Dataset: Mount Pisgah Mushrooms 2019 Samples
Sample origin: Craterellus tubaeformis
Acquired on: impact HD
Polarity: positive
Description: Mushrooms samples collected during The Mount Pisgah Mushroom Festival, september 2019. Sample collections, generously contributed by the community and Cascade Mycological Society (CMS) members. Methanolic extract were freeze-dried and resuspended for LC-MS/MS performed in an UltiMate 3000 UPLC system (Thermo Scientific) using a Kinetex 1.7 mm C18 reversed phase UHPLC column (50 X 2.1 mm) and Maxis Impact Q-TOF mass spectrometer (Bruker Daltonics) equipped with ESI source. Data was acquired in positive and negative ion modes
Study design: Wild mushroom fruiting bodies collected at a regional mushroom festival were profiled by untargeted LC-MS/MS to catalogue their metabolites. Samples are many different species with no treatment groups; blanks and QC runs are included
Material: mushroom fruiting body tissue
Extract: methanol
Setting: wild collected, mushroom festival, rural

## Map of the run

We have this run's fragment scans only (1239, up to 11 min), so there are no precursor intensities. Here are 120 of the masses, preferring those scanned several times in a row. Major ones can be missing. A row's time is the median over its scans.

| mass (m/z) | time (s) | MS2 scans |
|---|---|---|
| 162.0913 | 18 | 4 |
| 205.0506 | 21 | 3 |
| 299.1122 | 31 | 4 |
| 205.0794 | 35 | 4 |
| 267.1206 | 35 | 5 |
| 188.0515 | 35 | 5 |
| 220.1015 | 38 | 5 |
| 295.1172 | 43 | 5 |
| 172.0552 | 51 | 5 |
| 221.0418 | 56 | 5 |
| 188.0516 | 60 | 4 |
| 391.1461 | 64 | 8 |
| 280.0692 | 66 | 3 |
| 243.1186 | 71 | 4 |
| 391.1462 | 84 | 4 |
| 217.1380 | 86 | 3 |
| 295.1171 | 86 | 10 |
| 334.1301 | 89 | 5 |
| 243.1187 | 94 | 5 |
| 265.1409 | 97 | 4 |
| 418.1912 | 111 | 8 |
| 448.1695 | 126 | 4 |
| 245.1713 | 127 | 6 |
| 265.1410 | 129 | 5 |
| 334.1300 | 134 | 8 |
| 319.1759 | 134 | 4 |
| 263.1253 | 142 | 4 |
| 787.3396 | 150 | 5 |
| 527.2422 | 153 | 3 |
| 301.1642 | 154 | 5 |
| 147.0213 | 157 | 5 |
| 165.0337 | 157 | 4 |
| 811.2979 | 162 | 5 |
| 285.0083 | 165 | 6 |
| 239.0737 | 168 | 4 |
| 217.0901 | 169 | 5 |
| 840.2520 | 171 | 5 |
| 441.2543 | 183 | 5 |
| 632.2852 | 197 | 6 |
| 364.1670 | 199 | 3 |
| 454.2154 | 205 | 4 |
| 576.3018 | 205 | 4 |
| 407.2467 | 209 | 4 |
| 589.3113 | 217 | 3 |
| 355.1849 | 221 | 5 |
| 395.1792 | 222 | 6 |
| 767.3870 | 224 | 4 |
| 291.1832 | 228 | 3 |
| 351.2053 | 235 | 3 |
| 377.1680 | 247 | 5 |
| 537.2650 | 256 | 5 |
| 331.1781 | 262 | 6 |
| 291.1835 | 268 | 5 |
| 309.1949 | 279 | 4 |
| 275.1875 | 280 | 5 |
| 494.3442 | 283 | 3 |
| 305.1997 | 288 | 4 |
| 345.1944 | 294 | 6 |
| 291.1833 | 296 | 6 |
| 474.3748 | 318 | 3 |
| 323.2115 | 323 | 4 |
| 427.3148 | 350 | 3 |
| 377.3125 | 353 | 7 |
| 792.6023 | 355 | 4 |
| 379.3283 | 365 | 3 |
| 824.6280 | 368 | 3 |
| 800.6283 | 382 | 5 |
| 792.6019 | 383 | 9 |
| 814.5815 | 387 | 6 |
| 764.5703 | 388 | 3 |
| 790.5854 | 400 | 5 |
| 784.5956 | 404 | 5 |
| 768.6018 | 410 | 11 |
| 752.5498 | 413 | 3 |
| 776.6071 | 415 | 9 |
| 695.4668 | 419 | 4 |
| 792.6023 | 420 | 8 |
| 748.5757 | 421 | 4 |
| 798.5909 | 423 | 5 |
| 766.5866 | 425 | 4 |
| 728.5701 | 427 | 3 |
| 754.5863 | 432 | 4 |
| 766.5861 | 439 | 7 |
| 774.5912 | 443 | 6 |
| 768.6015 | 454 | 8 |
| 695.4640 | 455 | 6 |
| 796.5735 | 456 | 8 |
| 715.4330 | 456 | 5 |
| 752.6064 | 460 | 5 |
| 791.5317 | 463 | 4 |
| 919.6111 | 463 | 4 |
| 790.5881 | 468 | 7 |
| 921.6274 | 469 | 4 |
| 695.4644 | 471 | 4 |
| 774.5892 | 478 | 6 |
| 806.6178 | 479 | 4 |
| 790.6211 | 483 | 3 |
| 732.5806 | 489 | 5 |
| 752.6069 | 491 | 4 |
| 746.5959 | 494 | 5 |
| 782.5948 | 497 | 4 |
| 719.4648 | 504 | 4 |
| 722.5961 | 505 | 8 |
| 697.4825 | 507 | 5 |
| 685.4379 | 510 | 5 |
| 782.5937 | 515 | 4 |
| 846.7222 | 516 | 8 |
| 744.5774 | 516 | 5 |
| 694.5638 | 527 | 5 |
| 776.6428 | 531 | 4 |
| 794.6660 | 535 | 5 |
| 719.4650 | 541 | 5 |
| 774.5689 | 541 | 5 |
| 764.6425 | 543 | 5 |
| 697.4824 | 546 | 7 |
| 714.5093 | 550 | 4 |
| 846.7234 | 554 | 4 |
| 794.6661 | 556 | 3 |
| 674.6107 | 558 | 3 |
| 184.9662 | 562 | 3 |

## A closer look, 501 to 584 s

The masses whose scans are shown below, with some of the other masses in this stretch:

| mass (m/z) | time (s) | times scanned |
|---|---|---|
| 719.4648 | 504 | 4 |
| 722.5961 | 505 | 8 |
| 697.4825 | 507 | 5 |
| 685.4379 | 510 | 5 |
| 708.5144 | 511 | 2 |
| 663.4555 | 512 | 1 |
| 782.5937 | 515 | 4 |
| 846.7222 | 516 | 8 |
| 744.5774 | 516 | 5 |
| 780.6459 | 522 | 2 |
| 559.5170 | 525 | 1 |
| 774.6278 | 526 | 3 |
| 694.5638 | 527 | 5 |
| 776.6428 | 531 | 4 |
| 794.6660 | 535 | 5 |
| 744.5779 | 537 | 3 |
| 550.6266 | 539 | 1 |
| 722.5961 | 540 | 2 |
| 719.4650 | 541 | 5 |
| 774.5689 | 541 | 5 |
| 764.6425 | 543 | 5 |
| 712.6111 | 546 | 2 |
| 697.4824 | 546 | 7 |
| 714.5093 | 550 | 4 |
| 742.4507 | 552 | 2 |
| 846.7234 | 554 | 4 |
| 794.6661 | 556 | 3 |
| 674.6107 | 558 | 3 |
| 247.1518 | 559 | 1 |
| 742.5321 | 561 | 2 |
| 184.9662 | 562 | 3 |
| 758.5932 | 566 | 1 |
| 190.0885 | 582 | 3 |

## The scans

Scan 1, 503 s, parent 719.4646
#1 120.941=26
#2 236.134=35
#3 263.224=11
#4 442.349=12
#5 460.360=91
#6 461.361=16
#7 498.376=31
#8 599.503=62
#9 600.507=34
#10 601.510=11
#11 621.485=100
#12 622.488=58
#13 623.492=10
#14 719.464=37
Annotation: A weak lead: PA 36:4, C39H69O8P, [M+Na]+.

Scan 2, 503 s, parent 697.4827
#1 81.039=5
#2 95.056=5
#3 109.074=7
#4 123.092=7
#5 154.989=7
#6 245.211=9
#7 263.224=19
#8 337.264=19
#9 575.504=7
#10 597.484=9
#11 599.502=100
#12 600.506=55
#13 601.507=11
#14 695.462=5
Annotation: Elutes with scan 1, and the two masses fit one molecule, C39H69O8P, as [M+Na]+ there and [M+H]+ here. The ion is then C39H70O8P+.

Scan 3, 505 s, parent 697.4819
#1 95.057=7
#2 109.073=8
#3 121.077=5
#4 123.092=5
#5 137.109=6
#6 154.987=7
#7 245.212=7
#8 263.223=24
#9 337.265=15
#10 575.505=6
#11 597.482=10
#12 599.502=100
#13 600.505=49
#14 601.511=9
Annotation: Appears at about the same time as scan 1, and together they fit one molecule, C39H69O8P, as [M+Na]+ there and [M+H]+ here. That would make the ion C39H70O8P+.

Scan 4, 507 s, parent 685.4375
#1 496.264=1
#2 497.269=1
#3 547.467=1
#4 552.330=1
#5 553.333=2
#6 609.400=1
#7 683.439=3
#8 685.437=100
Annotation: Tentative composition C42H63NaO4P+. This ion alone may not settle the call.

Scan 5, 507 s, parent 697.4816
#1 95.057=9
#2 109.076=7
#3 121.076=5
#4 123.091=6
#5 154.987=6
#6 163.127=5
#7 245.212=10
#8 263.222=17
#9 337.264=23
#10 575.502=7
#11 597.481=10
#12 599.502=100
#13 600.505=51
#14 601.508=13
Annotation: Comes out with scan 1, and the two masses fit one molecule, C39H69O8P, as [M+Na]+ there and [M+H]+ here. That would make the ion C39H70O8P+.

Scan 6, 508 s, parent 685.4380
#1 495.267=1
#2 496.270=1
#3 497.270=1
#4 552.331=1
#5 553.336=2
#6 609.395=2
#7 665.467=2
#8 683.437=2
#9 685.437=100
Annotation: Tentative composition C42H63NaO4P+. This ion alone may not settle the call.

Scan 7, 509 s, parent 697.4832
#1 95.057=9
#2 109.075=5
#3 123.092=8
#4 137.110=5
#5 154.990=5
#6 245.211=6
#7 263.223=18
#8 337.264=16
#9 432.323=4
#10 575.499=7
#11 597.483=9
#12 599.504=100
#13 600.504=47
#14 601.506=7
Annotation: Elutes with scan 1, and the two masses fit one molecule, C39H69O8P, as [M+Na]+ there and [M+H]+ here. The ion is then C39H70O8P+.

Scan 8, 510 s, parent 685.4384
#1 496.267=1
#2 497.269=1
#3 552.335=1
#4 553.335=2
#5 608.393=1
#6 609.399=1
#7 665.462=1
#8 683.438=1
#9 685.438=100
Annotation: Tentative composition C42H63NaO4P+. This ion alone may not settle the call.

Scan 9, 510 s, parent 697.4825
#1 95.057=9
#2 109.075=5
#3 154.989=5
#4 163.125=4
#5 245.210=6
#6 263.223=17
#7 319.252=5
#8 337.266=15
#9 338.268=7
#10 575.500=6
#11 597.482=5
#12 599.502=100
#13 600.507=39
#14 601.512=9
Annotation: Elutes with scan 1, and the two masses fit one molecule, C39H69O8P, as [M+Na]+ there and [M+H]+ here. So this ion is probably C39H70O8P+.

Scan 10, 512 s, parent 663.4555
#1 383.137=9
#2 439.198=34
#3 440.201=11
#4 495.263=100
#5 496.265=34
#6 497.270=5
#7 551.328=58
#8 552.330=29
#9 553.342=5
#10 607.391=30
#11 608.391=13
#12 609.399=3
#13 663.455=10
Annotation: Level 2: Tris(2,4-di-tert-butylphenyl)phosphate | C42H63O4P | [M+H]+ | CC(C)(C)c1cc(C(C)(C)C)ccc1OP(=O)(Oc1ccc(C(C)(C)C)cc1C(C)(C)C)Oc1ccc(C(C)(C)C)cc1C(C)(C)C. Belongs to Organic acids and derivatives / Organic phosphoric acids and derivatives.

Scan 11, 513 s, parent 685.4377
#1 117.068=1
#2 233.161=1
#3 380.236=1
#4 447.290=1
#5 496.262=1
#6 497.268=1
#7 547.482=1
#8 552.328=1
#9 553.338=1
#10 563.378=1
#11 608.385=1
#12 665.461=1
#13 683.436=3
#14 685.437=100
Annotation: Elutes with scan 10, and together they fit one molecule, C42H63O4P, as [M+H]+ there and [M+Na]+ here. So this ion is probably C42H63NaO4P+.

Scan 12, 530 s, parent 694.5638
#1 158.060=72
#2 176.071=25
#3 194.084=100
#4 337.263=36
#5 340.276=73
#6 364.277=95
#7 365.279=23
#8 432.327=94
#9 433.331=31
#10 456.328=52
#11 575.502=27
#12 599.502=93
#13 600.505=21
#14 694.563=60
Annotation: No annotation.

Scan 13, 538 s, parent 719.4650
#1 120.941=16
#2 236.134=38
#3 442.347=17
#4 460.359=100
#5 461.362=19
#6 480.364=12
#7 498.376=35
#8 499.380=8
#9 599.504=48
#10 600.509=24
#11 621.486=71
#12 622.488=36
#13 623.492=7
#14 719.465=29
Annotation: Tentative composition C39H69NaO8P+. This scan alone may not settle the call.

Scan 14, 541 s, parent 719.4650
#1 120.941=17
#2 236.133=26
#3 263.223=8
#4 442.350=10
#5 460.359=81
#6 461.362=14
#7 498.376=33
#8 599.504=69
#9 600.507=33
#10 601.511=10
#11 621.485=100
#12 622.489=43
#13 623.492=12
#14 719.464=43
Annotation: A weak lead: PA 36:4, C39H69O8P, [M+Na]+. Confidence 0.54.

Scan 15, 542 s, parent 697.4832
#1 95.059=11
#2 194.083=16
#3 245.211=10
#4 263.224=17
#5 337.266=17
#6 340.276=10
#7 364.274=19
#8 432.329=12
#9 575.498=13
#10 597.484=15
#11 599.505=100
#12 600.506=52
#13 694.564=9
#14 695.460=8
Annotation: Appears at about the same time as scan 14, and the two masses fit one molecule, C39H69O8P, as [M+Na]+ there and [M+H]+ here. Probably PA 36:4, C39H69O8P, as [M+H]+. Confidence 0.81.

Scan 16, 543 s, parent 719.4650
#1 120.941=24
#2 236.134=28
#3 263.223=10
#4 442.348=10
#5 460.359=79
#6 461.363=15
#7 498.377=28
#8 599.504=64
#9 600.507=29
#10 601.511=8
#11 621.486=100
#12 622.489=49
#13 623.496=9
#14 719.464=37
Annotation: Comes out with scan 15, and together they fit one molecule, C39H69O8P, as [M+H]+ there and [M+Na]+ here. A weak lead: PA 36:4, C39H69O8P, [M+Na]+.

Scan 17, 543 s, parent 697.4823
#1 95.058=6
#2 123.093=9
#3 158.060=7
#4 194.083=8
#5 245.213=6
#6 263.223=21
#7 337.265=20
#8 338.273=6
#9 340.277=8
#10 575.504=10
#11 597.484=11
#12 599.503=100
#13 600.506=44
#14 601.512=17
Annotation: Appears at about the same time as scan 14, and together they fit one molecule, C39H69O8P, as [M+Na]+ there and [M+H]+ here. The ion is then C39H70O8P+.

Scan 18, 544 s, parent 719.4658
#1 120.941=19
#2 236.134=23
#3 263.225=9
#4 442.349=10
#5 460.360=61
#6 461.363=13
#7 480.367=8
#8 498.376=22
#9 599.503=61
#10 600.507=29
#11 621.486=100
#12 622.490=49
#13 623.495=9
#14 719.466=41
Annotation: Appears at about the same time as scan 15, and together they fit one molecule, C39H69O8P, as [M+H]+ there and [M+Na]+ here. A weak lead: PA 36:4, C39H69O8P, [M+Na]+. Confidence 0.54.

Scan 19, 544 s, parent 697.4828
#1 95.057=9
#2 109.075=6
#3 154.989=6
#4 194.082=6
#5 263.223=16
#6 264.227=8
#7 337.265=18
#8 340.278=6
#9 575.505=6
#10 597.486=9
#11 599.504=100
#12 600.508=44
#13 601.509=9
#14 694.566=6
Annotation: Comes out with scan 14, and together they fit one molecule, C39H69O8P, as [M+Na]+ there and [M+H]+ here. That would make the ion C39H70O8P+.

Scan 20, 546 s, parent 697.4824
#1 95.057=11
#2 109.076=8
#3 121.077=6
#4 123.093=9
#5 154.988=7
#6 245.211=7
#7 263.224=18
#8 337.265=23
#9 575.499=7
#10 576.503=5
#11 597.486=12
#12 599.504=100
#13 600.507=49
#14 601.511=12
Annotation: Comes out with scan 14, and the two masses fit one molecule, C39H69O8P, as [M+Na]+ there and [M+H]+ here. So this ion is probably C39H70O8P+.

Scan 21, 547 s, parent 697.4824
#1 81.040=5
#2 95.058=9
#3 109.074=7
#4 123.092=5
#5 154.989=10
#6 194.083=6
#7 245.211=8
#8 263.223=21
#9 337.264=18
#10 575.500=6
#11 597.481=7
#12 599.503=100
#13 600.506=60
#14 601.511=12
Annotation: Elutes with scan 14, and the two masses fit one molecule, C39H69O8P, as [M+Na]+ there and [M+H]+ here. The ion is then C39H70O8P+.

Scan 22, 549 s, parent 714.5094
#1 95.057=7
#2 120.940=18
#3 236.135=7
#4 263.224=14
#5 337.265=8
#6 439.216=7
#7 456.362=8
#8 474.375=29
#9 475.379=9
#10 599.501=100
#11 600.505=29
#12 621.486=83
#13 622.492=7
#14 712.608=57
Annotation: Appears at about the same time as scan 15, and together they fit one molecule, C39H69O8P, as [M+H]+ there and [M+NH4]+ here. The ion is then C39H73NO8P+.

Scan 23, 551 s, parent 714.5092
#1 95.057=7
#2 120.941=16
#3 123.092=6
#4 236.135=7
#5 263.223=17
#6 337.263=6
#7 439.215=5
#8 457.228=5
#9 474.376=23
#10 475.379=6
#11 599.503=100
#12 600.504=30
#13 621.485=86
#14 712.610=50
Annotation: Comes out with scan 15, and together they fit one molecule, C39H69O8P, as [M+H]+ there and [M+NH4]+ here. So this ion is probably C39H73NO8P+.

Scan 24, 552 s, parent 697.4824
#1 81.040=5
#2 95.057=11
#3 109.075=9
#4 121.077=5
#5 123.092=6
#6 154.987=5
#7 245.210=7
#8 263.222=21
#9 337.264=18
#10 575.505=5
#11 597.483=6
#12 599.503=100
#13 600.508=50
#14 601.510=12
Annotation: Comes out with scan 14, and the two masses fit one molecule, C39H69O8P, as [M+Na]+ there and [M+H]+ here. The ion is then C39H70O8P+.

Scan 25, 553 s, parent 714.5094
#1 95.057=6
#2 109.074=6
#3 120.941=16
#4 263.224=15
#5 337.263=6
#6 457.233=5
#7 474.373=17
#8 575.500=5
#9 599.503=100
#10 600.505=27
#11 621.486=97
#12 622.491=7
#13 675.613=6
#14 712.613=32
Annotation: Comes out with scan 15, and together they fit one molecule, C39H69O8P, as [M+H]+ there and [M+NH4]+ here. The ion is then C39H73NO8P+.

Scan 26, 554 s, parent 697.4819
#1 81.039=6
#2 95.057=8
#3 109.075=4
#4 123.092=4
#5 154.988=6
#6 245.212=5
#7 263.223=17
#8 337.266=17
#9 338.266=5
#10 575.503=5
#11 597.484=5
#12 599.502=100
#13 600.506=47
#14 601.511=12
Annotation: This mass peaks at the same time as that of scan 14, and together they fit one molecule, C39H69O8P, as [M+Na]+ there and [M+H]+ here. The ion is then C39H70O8P+.

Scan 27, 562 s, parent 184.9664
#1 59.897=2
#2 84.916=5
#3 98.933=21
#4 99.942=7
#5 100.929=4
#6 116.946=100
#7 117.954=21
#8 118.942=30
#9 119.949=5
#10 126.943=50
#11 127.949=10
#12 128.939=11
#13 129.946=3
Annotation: Reads as inorganic or metal-containing ion. Confidence 0.80.

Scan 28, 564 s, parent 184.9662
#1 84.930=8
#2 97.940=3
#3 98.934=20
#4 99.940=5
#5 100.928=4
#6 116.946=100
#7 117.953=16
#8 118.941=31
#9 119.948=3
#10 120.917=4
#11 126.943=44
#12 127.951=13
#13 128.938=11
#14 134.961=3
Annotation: Reads as inorganic or metal-containing ion. Confidence 0.80.

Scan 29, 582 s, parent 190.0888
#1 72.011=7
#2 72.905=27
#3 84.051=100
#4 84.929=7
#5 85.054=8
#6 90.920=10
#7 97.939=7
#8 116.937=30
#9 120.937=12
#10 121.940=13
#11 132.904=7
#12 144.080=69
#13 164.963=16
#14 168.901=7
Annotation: Unassigned.

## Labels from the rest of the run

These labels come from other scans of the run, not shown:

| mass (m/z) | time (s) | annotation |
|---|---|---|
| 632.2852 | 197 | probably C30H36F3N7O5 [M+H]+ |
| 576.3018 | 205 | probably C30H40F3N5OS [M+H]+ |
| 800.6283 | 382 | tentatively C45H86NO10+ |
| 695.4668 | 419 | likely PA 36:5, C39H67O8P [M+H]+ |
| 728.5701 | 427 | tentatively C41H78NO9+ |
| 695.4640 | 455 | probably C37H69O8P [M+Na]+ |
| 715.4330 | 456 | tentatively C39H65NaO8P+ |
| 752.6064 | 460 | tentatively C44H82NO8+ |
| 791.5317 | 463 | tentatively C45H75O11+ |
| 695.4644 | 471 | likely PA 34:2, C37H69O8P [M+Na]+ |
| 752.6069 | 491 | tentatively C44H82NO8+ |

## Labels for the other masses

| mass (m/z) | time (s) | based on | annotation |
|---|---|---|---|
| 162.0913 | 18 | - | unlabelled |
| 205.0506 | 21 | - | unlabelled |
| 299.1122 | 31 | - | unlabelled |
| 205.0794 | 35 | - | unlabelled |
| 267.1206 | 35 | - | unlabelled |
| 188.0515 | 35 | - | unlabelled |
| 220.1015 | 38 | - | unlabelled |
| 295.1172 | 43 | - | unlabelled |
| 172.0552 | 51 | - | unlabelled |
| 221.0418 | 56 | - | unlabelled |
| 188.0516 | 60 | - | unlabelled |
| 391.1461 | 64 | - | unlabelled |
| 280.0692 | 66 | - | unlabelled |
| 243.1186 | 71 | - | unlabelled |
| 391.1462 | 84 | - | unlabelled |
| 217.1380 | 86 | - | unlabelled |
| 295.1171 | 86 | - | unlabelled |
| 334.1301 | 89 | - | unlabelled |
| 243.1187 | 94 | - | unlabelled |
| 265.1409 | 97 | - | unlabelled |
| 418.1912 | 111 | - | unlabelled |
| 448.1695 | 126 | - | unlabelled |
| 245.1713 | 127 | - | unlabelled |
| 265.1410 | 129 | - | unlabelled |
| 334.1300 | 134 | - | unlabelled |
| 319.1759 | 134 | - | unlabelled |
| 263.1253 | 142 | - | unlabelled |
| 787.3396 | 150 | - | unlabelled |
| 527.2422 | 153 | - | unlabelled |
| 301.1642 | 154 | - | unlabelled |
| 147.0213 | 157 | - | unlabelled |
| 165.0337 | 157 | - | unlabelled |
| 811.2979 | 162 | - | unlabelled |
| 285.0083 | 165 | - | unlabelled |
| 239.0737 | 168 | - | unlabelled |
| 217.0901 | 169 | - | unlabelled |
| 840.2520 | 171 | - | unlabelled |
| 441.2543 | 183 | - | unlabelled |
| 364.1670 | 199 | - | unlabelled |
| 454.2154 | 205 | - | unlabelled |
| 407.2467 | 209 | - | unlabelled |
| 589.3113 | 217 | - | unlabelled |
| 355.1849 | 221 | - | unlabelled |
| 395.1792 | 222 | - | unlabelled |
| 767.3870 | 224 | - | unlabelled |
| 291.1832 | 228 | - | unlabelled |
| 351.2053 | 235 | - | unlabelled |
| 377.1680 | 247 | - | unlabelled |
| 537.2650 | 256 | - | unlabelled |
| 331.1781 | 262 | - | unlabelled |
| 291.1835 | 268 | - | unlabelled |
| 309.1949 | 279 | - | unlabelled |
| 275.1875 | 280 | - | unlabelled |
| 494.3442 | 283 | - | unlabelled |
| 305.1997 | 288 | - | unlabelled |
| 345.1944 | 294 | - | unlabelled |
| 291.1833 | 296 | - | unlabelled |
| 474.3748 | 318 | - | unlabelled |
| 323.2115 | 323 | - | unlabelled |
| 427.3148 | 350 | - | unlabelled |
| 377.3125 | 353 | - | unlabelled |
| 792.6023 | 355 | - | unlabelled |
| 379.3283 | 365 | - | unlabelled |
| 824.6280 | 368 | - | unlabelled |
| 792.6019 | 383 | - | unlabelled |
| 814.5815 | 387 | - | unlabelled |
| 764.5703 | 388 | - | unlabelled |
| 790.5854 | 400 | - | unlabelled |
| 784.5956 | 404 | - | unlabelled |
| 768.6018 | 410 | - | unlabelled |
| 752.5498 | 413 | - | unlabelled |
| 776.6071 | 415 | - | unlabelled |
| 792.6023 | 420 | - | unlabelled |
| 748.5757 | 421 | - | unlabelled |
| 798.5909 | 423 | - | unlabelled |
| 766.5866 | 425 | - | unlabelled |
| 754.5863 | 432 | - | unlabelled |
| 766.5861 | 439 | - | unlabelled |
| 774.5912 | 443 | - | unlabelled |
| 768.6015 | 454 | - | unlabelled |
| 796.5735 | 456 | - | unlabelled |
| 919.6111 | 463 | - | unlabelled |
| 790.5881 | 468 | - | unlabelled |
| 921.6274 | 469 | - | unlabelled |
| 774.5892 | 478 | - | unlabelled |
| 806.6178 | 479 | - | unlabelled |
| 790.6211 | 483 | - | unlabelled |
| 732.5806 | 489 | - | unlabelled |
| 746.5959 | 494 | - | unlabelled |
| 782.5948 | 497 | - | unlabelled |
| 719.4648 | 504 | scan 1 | tentatively PA 36:4, C39H69O8P [M+Na]+ |
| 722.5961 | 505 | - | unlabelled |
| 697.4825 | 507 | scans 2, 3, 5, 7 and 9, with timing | probably [M+H]+ of the molecule that gives 719.4648 (tentatively PA 36:4) |
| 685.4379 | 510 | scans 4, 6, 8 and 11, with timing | probably [M+Na]+ of the molecule that gives 663.4555 (putatively Tris(2,4-di-tert-butylphenyl)phosphate), usually a lab contaminant |
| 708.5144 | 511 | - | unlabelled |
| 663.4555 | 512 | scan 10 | putatively Tris(2,4-di-tert-butylphenyl)phosphate, C42H63O4P [M+H]+, usually a lab contaminant |
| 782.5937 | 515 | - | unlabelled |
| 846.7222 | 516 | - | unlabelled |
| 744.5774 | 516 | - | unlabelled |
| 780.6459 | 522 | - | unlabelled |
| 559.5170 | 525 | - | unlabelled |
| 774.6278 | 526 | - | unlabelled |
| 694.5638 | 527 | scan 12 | unlabelled |
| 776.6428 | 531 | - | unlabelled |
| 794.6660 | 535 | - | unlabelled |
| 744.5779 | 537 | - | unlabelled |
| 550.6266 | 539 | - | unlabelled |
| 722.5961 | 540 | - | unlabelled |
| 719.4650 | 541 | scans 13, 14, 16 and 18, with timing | probably [M+Na]+ of the molecule that gives 697.4824 (likely PA 36:4) |
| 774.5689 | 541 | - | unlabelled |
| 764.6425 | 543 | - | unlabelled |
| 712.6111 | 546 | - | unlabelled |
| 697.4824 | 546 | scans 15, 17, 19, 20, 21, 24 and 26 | likely PA 36:4, C39H69O8P [M+H]+ |
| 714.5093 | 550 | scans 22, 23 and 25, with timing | probably [M+NH4]+ of the molecule that gives 697.4824 (likely PA 36:4) |
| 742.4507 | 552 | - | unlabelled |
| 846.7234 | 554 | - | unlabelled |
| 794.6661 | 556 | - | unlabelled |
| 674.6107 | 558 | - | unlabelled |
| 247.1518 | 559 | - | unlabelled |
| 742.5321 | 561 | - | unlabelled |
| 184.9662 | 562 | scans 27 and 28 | probably an inorganic or metal-containing ion |
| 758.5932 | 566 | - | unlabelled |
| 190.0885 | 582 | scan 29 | unlabelled |

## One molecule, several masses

- At 504 s, 2 masses probably come from one molecule, tentatively PA 36:4 (C39H69O8P): 719.4648 [M+Na]+ and 697.4825 [M+H]+.
- At 512 s, 2 masses probably come from one molecule, putatively Tris(2,4-di-tert-butylphenyl)phosphate (C42H63O4P), usually a lab contaminant: 663.4555 [M+H]+ and 685.4379 [M+Na]+.
- At 546 s, 3 masses probably come from one molecule, likely PA 36:4 (C39H69O8P): 697.4824 [M+H]+, 719.4650 [M+Na]+ and 714.5093 [M+NH4]+.